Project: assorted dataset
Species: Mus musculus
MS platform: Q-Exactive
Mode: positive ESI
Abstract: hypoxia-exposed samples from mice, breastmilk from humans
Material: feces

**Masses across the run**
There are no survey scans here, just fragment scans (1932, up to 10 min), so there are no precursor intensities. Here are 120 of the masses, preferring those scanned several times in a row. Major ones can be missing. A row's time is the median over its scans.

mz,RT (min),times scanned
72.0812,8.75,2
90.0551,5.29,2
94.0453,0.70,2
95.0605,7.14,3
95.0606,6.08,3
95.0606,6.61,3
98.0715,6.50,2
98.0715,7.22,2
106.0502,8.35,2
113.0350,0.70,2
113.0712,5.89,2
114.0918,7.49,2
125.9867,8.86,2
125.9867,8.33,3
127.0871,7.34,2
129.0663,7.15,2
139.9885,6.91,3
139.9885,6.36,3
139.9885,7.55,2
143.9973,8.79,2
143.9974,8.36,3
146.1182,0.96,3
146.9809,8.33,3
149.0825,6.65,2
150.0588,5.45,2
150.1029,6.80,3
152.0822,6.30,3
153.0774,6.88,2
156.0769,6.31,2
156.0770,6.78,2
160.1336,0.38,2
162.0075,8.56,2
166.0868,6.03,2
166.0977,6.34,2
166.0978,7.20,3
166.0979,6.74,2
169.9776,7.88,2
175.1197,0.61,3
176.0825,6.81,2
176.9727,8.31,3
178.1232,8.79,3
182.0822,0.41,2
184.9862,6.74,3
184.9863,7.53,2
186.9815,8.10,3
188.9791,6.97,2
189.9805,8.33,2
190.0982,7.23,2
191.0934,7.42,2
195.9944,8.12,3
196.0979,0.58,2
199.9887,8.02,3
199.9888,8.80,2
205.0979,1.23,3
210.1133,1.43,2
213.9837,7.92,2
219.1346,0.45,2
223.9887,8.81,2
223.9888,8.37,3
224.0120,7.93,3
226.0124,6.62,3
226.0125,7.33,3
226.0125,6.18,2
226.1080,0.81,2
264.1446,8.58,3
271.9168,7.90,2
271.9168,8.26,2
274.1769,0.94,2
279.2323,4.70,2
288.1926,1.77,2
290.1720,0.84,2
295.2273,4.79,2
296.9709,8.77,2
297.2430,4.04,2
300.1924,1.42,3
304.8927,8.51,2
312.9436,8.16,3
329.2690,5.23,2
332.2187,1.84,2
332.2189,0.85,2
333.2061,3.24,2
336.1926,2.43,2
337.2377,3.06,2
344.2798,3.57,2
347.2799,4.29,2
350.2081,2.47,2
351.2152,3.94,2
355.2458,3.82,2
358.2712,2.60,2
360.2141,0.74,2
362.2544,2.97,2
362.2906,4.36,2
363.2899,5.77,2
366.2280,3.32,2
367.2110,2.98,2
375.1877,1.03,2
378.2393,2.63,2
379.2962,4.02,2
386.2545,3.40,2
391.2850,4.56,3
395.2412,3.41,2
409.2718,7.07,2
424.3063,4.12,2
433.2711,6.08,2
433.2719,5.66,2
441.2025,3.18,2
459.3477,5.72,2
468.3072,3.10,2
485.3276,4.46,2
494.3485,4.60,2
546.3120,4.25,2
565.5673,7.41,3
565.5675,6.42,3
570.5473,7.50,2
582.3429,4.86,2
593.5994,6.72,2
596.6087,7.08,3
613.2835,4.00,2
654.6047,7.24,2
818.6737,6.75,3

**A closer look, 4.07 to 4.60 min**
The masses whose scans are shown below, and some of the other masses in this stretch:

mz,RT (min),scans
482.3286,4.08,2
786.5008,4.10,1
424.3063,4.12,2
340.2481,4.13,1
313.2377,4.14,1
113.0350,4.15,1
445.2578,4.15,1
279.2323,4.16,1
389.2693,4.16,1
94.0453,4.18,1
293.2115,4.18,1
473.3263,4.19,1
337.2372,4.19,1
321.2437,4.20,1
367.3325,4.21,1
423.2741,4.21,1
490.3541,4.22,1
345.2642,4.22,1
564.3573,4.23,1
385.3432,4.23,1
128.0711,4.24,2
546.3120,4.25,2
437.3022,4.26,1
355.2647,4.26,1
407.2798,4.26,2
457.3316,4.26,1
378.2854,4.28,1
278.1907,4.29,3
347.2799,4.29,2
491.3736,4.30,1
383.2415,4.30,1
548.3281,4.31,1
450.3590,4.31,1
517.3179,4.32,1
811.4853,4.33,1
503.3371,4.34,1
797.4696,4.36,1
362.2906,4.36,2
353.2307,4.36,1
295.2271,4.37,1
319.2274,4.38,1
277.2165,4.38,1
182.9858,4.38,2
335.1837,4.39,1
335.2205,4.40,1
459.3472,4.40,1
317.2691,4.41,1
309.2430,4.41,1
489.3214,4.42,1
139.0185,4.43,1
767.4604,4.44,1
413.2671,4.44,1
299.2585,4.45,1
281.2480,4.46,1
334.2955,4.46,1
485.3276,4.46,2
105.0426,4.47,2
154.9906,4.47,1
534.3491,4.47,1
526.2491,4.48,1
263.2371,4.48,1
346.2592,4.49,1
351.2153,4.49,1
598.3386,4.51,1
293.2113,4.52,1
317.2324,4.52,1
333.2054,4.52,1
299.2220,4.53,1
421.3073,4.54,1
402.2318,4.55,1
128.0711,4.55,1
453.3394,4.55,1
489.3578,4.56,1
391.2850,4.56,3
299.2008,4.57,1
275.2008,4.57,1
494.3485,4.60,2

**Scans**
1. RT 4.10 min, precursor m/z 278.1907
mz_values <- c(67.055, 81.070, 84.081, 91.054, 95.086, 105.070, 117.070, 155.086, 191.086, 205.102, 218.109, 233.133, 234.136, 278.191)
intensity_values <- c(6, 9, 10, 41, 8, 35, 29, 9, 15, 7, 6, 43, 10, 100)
Amitriptyline, C20H23N, [M+H]+, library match (level 2). SMILES CN(C)CCC=C1c2ccccc2CCc2ccccc21.
Peaks:
84.081 = C5H10N+
91.054 = C7H7+ benzyl/tropylium
105.070 = C8H9+
117.070 = C9H9+
155.086 = C12H11+
191.086 = C15H11+ (C5H13N lost)
205.102 = C16H13+ (*C=C1c2ccccc2CCc2ccccc21)
218.109 = C17H14+•
233.133 = C18H17+ (C2H7N lost)
278.191 = C20H24N+ precursor

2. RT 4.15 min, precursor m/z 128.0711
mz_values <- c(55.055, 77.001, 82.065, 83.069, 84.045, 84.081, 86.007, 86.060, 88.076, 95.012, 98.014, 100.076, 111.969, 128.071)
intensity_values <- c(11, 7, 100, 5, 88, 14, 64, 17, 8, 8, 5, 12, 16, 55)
Composition C6H10NO2+; not identified further. Estimated probability 1.00. Class: Carboxylic acids and derivatives.
Peaks:
55.055 = C4H7+ (C2H3NO2 lost)
82.065 = C5H8N+ (CH2O2 lost)
84.045 = C4H6NO+ (C2H4O lost)
84.081 = C5H10N+ (CO2 lost)
86.060 = C4H8NO+ (C2H2O lost)
100.076 = C5H10NO+ (CO lost)
128.071 = C6H10NO2+ precursor
Candidates for C6H11NO3 [M+H-H2O]+, with the chance of each:
7% Allysine, NC(CCCC=O)C(=O)O
4% 5-oxo-norleucine, CC(=O)CCC(N)C(=O)O
4% 4-amino-5-oxohexanoic acid, CC(=O)C(N)CCC(=O)O
85% something else

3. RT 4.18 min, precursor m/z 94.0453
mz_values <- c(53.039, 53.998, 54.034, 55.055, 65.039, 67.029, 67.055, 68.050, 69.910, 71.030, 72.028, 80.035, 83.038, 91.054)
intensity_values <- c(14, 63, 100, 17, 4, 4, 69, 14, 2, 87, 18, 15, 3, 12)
Unknown.

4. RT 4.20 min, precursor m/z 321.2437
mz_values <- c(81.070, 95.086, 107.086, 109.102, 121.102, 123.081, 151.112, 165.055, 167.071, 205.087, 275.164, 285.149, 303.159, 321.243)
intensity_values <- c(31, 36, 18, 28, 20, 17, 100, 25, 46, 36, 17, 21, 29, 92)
C20H33O3+; most likely C20H32O3 as [M+H]+. No structure assigned. Estimated probability 0.82.
Peaks:
81.070 = C6H9+
95.086 = C7H11+
107.086 = C8H11+
109.102 = C8H13+
123.081 = C8H11O+
151.112 = C10H15O+
165.055 = C9H9O3+
167.071 = C9H11O3+
321.243 = C20H33O3+ precursor

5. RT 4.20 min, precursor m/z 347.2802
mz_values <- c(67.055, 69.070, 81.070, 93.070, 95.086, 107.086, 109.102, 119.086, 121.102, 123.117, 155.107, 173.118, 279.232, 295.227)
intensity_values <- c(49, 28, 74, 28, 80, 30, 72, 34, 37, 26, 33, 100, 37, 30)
C19H39O5+; most likely C19H38O5 as [M+H]+. No structure assigned. Estimated probability 0.92.
Peaks:
67.055 = C5H7+
69.070 = C5H9+
81.070 = C6H9+
93.070 = C7H9+
95.086 = C7H11+
107.086 = C8H11+
109.102 = C8H13+
119.086 = C9H11+
123.117 = C9H15+
155.107 = C9H15O2+
173.118 = C9H17O3+
279.232 = C18H31O2+
295.227 = C18H31O3+

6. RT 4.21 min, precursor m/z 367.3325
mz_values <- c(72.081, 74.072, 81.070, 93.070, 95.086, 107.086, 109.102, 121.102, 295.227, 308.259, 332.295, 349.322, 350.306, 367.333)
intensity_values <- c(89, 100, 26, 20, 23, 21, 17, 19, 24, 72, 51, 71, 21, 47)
Composition C22H43N2O2+; not identified further. Estimated probability 1.00.
Peaks:
72.081 = C4H10N+
81.070 = C6H9+
93.070 = C7H9+
95.086 = C7H11+
107.086 = C8H11+
109.102 = C8H13+
308.259 = C19H34NO2+ (C3H9N lost)
332.295 = C22H38NO+ (H2O + NH3 lost)
349.322 = C22H41N2O+ (H2O lost)
350.306 = C22H40NO2+ (NH3 lost)
367.333 = C22H43N2O2+ precursor

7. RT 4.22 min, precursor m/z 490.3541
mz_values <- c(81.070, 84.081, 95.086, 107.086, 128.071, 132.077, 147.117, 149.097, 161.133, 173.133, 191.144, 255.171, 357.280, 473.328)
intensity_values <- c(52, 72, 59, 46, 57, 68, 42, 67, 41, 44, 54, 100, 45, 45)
Tentative composition C29H48NO5+. Another ion of the same compound would help confirm this. Estimated probability 0.85.
Peaks:
81.070 = C6H9+
95.086 = C7H11+
107.086 = C8H11+
147.117 = C11H15+
149.097 = C10H13O+
161.133 = C12H17+
173.133 = C13H17+
191.144 = C13H19O+
357.280 = C24H37O2+
473.328 = C29H45O5+ (NH3 lost)

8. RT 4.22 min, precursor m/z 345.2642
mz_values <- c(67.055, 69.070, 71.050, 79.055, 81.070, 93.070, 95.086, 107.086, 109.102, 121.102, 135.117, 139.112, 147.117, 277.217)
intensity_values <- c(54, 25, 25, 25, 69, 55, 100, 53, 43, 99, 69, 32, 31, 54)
A weak lead: FA 18:1;O3 methyl ester, C19H36O5, [M+H]+. Estimated probability 0.52.
Peaks:
67.055 = C5H7+
69.070 = C5H9+
71.050 = C4H7O+
79.055 = C6H7+
81.070 = C6H9+
93.070 = C7H9+
95.086 = C7H11+
107.086 = C8H11+
109.102 = C8H13+
135.117 = C10H15+
139.112 = C9H15O+
147.117 = C11H15+
277.217 = C18H29O2+

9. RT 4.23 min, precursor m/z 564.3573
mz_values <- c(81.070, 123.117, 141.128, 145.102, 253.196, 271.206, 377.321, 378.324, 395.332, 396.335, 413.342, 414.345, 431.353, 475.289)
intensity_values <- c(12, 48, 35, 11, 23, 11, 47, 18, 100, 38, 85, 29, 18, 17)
C28H54NO8S+; most likely C28H50O8S as [M+NH4]+. No structure assigned.

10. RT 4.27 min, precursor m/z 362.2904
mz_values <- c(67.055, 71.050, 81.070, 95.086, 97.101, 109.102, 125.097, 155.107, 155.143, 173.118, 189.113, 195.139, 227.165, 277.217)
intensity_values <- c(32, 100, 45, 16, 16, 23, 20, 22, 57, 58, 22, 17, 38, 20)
A weak lead: FA 19:1;O3, C19H36O5, [M+NH4]+. Estimated probability 0.65.
Peaks:
67.055 = C5H7+
71.050 = C4H7O+
81.070 = C6H9+
95.086 = C7H11+
97.101 = C7H13+
109.102 = C8H13+
125.097 = C8H13O+
155.107 = C9H15O2+
155.143 = C10H19O+
173.118 = C9H17O3+
189.113 = C9H17O4+
195.139 = C12H19O2+
277.217 = C18H29O2+

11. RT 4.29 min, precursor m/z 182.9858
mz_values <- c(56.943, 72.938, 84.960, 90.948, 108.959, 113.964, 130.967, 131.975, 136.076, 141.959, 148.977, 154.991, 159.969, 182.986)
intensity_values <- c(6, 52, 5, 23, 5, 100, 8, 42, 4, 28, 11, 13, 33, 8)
Likely inorganic or metal-containing ion. Estimated probability 0.80.

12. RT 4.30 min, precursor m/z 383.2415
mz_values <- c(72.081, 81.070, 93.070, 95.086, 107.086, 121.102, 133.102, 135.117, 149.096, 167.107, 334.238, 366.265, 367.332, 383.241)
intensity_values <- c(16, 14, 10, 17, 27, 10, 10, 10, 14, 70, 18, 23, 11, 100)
C19H36NaO6+; most likely C19H36O6 as [M+Na]+. No structure assigned. Another ion of the same compound would help confirm this. Estimated probability 0.82.
Peaks:
81.070 = C6H9+
93.070 = C7H9+
95.086 = C7H11+
107.086 = C8H11+
133.102 = C10H13+
135.117 = C10H15+
149.096 = C10H13O+
167.107 = C10H15O2+
383.241 = C19H36NaO6+ precursor

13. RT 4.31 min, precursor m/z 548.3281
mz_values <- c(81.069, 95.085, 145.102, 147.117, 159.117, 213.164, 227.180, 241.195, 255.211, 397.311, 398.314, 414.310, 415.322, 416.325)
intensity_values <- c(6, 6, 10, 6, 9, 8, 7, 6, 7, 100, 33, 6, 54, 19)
C27H50NO8S+; most likely C27H46O8S as [M+NH4]+. No structure assigned.

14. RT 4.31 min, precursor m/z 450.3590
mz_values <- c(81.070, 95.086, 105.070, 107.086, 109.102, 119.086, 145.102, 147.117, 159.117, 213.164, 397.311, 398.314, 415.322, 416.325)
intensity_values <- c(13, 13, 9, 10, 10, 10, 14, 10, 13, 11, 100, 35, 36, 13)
C27H48NO4+; most likely C27H44O4 as [M+NH4]+. No structure assigned. Estimated probability 0.90. Class: Steroids and steroid derivatives.
Peaks:
81.070 = C6H9+
95.086 = C7H11+
105.070 = C8H9+
107.086 = C8H11+
109.102 = C8H13+
119.086 = C9H11+
145.102 = C11H13+
147.117 = C11H15+
159.117 = C12H15+
213.164 = C16H21+
397.311 = C27H41O2+ (2 H2O + NH3 lost)
415.322 = C27H43O3+ (H2O + NH3 lost)
Candidates for C27H44O4 [M+NH4]+, with the chance of each:
17% 3beta,7alpha-Dihydroxy-5-cholestenoate, CC(CCCC(C)C1CCC2C3C(O)C=C4CC(O)CCC4(C)C3CCC12C)C(=O)O
3% CC(CCCC(C)C1CCC2C3=CCC4CC(O)CCC4(C)C3CC(O)C21C)C(=O)O (in silico)
80% something else

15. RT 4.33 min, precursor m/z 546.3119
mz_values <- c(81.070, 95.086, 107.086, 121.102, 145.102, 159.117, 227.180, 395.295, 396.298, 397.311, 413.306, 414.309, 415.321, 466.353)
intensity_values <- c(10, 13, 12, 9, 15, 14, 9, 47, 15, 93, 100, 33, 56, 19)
Tentative composition C27H48NO8S+. This scan alone may not settle the call.

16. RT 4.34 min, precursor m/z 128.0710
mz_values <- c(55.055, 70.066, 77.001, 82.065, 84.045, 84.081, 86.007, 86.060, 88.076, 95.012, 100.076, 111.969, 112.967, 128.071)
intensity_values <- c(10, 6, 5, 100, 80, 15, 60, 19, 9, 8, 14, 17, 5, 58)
Composition C6H10NO2+; not identified further. Estimated probability 1.00. Class: Carboxylic acids and derivatives.
Peaks:
55.055 = C4H7+ (C2H3NO2 lost)
70.066 = C4H8N+ (C2H2O2 lost)
82.065 = C5H8N+ (CH2O2 lost)
84.045 = C4H6NO+ (C2H4O lost)
84.081 = C5H10N+ (CO2 lost)
86.060 = C4H8NO+ (C2H2O lost)
100.076 = C5H10NO+ (CO lost)
128.071 = C6H10NO2+ precursor
Candidates for C6H11NO3 [M+H-H2O]+, with the chance of each:
7% Allysine, NC(CCCC=O)C(=O)O
4% 5-oxo-norleucine, CC(=O)CCC(N)C(=O)O
4% 4-amino-5-oxohexanoic acid, CC(=O)C(N)CCC(=O)O
85% something else

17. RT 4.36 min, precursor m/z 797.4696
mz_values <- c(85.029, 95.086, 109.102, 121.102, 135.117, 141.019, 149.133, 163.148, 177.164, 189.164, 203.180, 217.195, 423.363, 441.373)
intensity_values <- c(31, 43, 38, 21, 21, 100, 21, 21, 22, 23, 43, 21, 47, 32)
Tentatively Soyasaponin III, CC1(C)CC(O)C2(C)CCC3(C)C(=CCC4C5(C)CCC(OC6OC(C(=O)O)C(O)C(O)C6OC6OC(CO)C(O)C(O)C6O)C(C)(CO)C5CCC43C)C2C1 or a related isomer (C42H68O14, [M+H]+). Estimated probability 0.52.
Peaks:
85.029 = C4H5O2+
95.086 = C7H11+
109.102 = C8H13+
135.117 = C10H15+
141.019 = C6H5O4+
149.133 = C11H17+
163.148 = C12H19+
177.164 = C13H21+
189.164 = C14H21+
203.180 = C15H23+
217.195 = C16H25+
423.363 = C30H47O+
441.373 = C30H49O2+
Candidates for C42H68O14 [M+H]+, with the chance of each:
29% Soyasaponin III, CC1(C)CC(O)C2(C)CCC3(C)C(=CCC4C5(C)CCC(OC6OC(C(=O)O)C(O)C(O)C6OC6OC(CO)C(O)C(O)C6O)C(C)(CO)C5CCC43C)C2C1
71% something else

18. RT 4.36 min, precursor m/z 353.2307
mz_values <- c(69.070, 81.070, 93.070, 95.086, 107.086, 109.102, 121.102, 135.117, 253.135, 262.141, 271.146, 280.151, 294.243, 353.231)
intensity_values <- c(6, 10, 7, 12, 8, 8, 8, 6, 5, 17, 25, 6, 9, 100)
C18H34NaO5+; most likely C18H34O5 as [M+Na]+. No structure assigned. Estimated probability 0.86.
Peaks:
69.070 = C5H9+
81.070 = C6H9+
93.070 = C7H9+
95.086 = C7H11+
107.086 = C8H11+
109.102 = C8H13+
135.117 = C10H15+
353.231 = C18H34NaO5+ precursor

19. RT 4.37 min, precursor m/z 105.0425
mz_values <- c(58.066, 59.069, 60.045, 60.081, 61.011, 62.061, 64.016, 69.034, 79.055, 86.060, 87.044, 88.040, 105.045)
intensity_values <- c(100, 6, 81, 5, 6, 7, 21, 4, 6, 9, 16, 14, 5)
Composition C4H6N2Na+; not identified further. Another ion of the same compound would help confirm this. Some main peaks are unassigned, so the spectrum may be mixed.

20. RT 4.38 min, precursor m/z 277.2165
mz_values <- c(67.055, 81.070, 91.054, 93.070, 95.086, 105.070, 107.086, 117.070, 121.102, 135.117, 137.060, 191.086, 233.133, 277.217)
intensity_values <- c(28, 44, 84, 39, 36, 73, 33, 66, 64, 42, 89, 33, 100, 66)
Low-mass fragments fit 137.060 C8H9O2+, 135.117 C10H15+, 117.070 C9H9+, 107.086 C8H11+, 105.070 C8H9+, 95.086 C7H11+, 93.070 C7H9+, 91.054 C7H7+, 81.070 C6H9+, 67.055 C5H7+.

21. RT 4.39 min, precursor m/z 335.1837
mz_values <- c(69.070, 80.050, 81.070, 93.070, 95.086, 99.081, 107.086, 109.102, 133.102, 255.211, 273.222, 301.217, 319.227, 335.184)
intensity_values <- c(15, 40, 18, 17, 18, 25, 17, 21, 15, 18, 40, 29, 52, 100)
Tentative composition C17H28NaO5+. Estimated probability 0.50.
Peaks:
69.070 = C5H9+
81.070 = C6H9+
93.070 = C7H9+
95.086 = C7H11+
99.081 = C6H11O+
107.086 = C8H11+
109.102 = C8H13+
133.102 = C10H13+
335.184 = C17H28NaO5+ precursor

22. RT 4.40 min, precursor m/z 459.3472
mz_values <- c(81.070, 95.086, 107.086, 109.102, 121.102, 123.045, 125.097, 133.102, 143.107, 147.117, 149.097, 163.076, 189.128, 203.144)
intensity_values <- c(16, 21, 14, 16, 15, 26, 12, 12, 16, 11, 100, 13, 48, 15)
C29H47O4+; most likely C29H46O4 as [M+H]+. No structure assigned. Estimated probability 0.72.
Peaks:
81.070 = C6H9+
95.086 = C7H11+
107.086 = C8H11+
109.102 = C8H13+
123.045 = C7H7O2+
125.097 = C8H13O+
133.102 = C10H13+
143.107 = C8H15O2+
147.117 = C11H15+
149.097 = C10H13O+
163.076 = C10H11O2+
189.128 = C13H17O+
203.144 = C14H19O+

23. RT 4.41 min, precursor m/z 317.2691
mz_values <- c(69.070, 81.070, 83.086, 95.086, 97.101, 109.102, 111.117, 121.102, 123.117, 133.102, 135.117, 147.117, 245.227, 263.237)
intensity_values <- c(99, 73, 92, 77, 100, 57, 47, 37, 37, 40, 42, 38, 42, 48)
[M+H]+ of C18H36O4; probably 9,10-Dihydroxystearic acid, CCCCCCCCC(O)C(O)CCCCCCCC(=O)O or a near isomer. Estimated probability 0.83.
Peaks:
69.070 = C5H9+
81.070 = C6H9+
83.086 = C6H11+
95.086 = C7H11+
97.101 = C7H13+
109.102 = C8H13+
111.117 = C8H15+
123.117 = C9H15+
133.102 = C10H13+
135.117 = C10H15+
147.117 = C11H15+
245.227 = C18H29+
263.237 = C18H31O+ (3 H2O lost)

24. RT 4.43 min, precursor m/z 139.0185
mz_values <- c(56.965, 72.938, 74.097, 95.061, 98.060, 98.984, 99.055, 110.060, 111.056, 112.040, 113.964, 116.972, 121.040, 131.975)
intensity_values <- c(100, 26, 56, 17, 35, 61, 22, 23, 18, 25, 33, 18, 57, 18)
No annotation.

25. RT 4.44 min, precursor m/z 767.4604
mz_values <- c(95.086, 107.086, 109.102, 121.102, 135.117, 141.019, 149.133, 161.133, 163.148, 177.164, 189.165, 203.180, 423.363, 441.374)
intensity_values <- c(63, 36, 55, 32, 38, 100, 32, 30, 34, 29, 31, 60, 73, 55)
Low-mass fragments fit 163.148 C12H19+, 161.133 C12H17+, 149.133 C11H17+, 141.019 C6H5O4+, 135.117 C10H15+, 109.102 C8H13+, 107.086 C8H11+, 95.086 C7H11+.

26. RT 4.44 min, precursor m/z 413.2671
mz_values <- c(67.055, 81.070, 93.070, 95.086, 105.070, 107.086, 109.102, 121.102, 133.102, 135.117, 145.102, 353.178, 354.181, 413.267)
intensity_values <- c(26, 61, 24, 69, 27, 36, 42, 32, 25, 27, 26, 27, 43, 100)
C24H38NaO4+; most likely C24H38O4 as [M+Na]+. No structure assigned. Estimated probability 0.84.
Peaks:
67.055 = C5H7+
81.070 = C6H9+
93.070 = C7H9+
95.086 = C7H11+
105.070 = C8H9+
107.086 = C8H11+
109.102 = C8H13+
133.102 = C10H13+
135.117 = C10H15+
145.102 = C11H13+
413.267 = C24H38NaO4+ precursor

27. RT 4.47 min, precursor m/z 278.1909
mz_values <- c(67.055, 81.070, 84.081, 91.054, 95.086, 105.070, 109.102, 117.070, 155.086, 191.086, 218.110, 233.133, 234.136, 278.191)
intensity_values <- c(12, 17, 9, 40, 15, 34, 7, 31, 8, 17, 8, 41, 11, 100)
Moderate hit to Amitriptyline, CN(C)CCC=C1c2ccccc2CCc2ccccc21; C20H23N as [M+H]+. The formula is firmer than the structure.
Peaks:
84.081 = C5H10N+
91.054 = C7H7+
105.070 = C8H9+
117.070 = C9H9+
155.086 = C12H11+
191.086 = C15H11+ (C5H13N lost)
218.110 = C17H14+•
233.133 = C18H17+ (C2H7N lost)
278.191 = C20H24N+ precursor

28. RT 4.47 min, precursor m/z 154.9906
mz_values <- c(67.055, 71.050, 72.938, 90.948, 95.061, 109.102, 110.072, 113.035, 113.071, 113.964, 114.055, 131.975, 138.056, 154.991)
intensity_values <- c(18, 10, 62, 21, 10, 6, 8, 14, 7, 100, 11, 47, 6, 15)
Probably not a sample metabolite as such: iron adduct ion, FeC4H7N2O+. Estimated probability 0.90.

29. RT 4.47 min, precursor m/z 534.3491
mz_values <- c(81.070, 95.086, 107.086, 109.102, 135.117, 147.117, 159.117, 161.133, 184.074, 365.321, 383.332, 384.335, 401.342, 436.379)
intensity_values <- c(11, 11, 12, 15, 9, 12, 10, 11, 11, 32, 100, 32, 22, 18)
Tentative composition C27H52NO7S+. This scan alone may not settle the call.

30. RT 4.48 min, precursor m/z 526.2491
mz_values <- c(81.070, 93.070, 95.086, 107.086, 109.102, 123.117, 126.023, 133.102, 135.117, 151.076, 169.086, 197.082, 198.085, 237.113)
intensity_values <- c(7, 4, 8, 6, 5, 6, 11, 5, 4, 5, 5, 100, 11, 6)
Low-mass fragments fit 133.102 C10H13+, 123.117 C9H15+, 107.086 C8H11+, 95.086 C7H11+, 81.070 C6H9+.

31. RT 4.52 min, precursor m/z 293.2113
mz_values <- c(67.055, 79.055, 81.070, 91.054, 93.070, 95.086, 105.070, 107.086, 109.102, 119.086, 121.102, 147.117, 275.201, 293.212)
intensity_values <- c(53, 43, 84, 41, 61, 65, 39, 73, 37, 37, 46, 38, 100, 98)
Composition C18H29O3+; not identified further. Estimated probability 1.00.
Peaks:
67.055 = C5H7+
79.055 = C6H7+
81.070 = C6H9+
91.054 = C7H7+
93.070 = C7H9+
95.086 = C7H11+
105.070 = C8H9+
107.086 = C8H11+
109.102 = C8H13+
119.086 = C9H11+
147.117 = C11H15+
275.201 = C18H27O2+ (H2O lost)
293.212 = C18H29O3+ precursor

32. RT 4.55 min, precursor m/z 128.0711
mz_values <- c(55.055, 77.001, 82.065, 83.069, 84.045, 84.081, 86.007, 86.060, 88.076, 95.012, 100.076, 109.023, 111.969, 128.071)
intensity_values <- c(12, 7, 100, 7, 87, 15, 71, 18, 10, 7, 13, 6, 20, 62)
Composition C6H10NO2+; not identified further. Estimated probability 1.00.
Peaks:
55.055 = C4H7+ (C2H3NO2 lost)
82.065 = C5H8N+ (CH2O2 lost)
84.045 = C4H6NO+ (C2H4O lost)
84.081 = C5H10N+ (CO2 lost)
86.060 = C4H8NO+ (C2H2O lost)
100.076 = C5H10NO+ (CO lost)
128.071 = C6H10NO2+ precursor
Candidates for C6H11NO3 [M+H-H2O]+, with the chance of each:
7% Allysine, NC(CCCC=O)C(=O)O
4% 5-oxo-norleucine, CC(=O)CCC(N)C(=O)O
4% 4-amino-5-oxohexanoic acid, CC(=O)C(N)CCC(=O)O
85% something else

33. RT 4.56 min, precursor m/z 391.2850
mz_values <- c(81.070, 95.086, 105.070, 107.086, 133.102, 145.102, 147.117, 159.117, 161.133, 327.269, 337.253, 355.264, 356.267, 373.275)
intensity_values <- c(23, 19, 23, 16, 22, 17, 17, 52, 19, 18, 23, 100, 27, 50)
Composition C24H39O4+; not identified further. Estimated probability 1.00. Class: Steroids and steroid derivatives.
Peaks:
81.070 = C6H9+
95.086 = C7H11+
105.070 = C8H9+
107.086 = C8H11+
133.102 = C10H13+
145.102 = C11H13+
147.117 = C11H15+
159.117 = C12H15+
161.133 = C12H17+
327.269 = C23H35O+ (CH2O2 + H2O lost)
337.253 = C24H33O+ (3 H2O lost)
355.264 = C24H35O2+ (2 H2O lost)
373.275 = C24H37O3+ (H2O lost)

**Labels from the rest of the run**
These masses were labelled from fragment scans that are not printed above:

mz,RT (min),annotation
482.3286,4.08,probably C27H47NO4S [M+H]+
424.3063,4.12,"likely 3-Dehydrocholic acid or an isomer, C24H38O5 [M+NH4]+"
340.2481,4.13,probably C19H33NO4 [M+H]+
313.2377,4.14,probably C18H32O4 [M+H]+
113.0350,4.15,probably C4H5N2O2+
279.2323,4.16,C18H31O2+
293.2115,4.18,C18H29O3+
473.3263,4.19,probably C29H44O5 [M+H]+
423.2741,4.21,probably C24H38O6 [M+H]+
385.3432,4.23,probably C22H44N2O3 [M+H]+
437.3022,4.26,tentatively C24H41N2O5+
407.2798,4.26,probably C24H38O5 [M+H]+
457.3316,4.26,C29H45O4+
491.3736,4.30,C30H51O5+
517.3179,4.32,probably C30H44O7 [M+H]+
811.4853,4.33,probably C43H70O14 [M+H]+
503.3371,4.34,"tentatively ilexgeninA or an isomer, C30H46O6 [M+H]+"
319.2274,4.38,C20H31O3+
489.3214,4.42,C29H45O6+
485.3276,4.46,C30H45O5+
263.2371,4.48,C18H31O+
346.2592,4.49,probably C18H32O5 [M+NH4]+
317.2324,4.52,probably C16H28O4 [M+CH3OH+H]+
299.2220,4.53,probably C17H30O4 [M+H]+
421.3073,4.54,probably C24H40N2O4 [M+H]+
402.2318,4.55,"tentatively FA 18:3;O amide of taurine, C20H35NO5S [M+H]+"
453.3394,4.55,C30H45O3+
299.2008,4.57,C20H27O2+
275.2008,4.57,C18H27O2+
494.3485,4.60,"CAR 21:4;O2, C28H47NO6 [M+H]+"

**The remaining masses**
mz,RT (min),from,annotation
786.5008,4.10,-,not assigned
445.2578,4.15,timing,probably [M+Na]+ of the molecule that gives 423.2741 (C24H38O6)
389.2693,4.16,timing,probably [M+H-H2O]+ of the molecule that gives 424.3063 (likely 3-Dehydrocholic acid or an isomer)
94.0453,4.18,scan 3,not assigned
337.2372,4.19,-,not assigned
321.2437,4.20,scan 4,probably C20H32O3 [M+H]+
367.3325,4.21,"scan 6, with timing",probably [M+H-H2O]+ of the molecule that gives 385.3432 (C22H44N2O3)
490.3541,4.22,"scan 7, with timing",probably [M+NH4]+ of the molecule that gives 473.3263 (C29H44O5)
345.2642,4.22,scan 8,"tentatively FA 18:1;O3 methyl ester, C19H36O5 [M+H]+"
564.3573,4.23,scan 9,probably C28H50O8S [M+NH4]+
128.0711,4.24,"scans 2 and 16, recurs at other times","C6H10NO2+ (perhaps background, or a peak's tail)"
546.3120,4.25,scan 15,tentatively C27H48NO8S+
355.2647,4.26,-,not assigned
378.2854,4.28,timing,probably [M+NH4]+ of the molecule that gives 383.2415 (C19H36O6)
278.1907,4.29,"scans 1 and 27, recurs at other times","putatively Amitriptyline, C20H23N [M+H]+ (perhaps background, or a peak's tail)"
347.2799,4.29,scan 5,probably C19H38O5 [M+H]+
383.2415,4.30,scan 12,probably C19H36O6 [M+Na]+
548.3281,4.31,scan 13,probably C27H46O8S [M+NH4]+
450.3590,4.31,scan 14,probably C27H44O4 [M+NH4]+
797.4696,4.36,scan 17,"tentatively Soyasaponin III or an isomer, C42H68O14 [M+H]+"
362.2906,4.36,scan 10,"tentatively FA 19:1;O3, C19H36O5 [M+NH4]+"
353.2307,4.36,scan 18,probably C18H34O5 [M+Na]+
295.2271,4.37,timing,probably [M+H-2H2O]+ of the molecule that gives 353.2307 (C18H34O5)
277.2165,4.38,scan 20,not assigned
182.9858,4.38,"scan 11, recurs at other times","probably an inorganic or metal-containing ion (perhaps background, or a peak's tail)"
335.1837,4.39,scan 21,tentatively C17H28NaO5+
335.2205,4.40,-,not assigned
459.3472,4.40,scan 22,probably C29H46O4 [M+H]+
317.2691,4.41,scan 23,"likely 9,10-Dihydroxystearic acid or an isomer, C18H36O4 [M+H]+"
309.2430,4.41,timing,probably [M+H-2H2O]+ of the molecule that gives 362.2906 (tentatively FA 19:1;O3)
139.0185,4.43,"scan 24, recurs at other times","not assigned (perhaps background, or a peak's tail)"
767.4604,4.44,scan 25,not assigned
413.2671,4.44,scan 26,probably C24H38O4 [M+Na]+
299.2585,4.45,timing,"probably [M+H-H2O]+ of the molecule that gives 317.2691 (likely 9,10-Dihydroxystearic acid or an isomer)"
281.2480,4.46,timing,"probably [M+H-2H2O]+ of the molecule that gives 317.2691 (likely 9,10-Dihydroxystearic acid or an isomer)"
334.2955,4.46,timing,"probably [M+NH4]+ of the molecule that gives 317.2691 (likely 9,10-Dihydroxystearic acid or an isomer)"
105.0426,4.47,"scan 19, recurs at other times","probably C4H6N2Na+ (the spectrum may be mixed) (perhaps background, or a peak's tail)"
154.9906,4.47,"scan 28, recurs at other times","probably an iron adduct ion (perhaps background, or a peak's tail)"
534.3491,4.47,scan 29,tentatively C27H52NO7S+
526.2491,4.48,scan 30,not assigned
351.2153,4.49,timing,probably [M+Na]+ of the molecule that gives 346.2592 (C18H32O5)
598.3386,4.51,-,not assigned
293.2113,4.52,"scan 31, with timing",probably [M+H-2H2O]+ of the molecule that gives 346.2592 (C18H32O5)
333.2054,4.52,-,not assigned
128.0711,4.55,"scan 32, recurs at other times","C6H10NO2+ (perhaps background, or a peak's tail)"
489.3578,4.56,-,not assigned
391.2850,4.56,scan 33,C24H39O4+

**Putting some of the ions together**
- At 4.12 min, 2 masses probably come from one molecule, likely 3-Dehydrocholic acid or an isomer (C24H38O5): 424.3063 [M+NH4]+ and 389.2693 [M+H-H2O]+.
- At 4.19 min, 2 masses probably come from one molecule, C29H44O5: 473.3263 [M+H]+ and 490.3541 [M+NH4]+.
- At 4.21 min, 2 masses probably come from one molecule, C24H38O6: 423.2741 [M+H]+ and 445.2578 [M+Na]+.
- At 4.23 min, 2 masses probably come from one molecule, C22H44N2O3: 385.3432 [M+H]+ and 367.3325 [M+H-H2O]+.
- At 4.30 min, 2 masses probably come from one molecule, C19H36O6: 383.2415 [M+Na]+ and 378.2854 [M+NH4]+.
- At 4.36 min, 2 masses probably come from one molecule, tentatively FA 19:1;O3 (C19H36O5): 362.2906 [M+NH4]+ and 309.2430 [M+H-2H2O]+.
- At 4.36 min, 2 masses probably come from one molecule, C18H34O5: 353.2307 [M+Na]+ and 295.2271 [M+H-2H2O]+.
- At 4.41 min, 4 masses probably come from one molecule, likely 9,10-Dihydroxystearic acid or an isomer (C18H36O4): 317.2691 [M+H]+, 334.2955 [M+NH4]+, 299.2585 [M+H-H2O]+ and 281.2480 [M+H-2H2O]+.
- At 4.49 min, 3 masses probably come from one molecule, C18H32O5: 346.2592 [M+NH4]+, 351.2153 [M+Na]+ and 293.2113 [M+H-2H2O]+.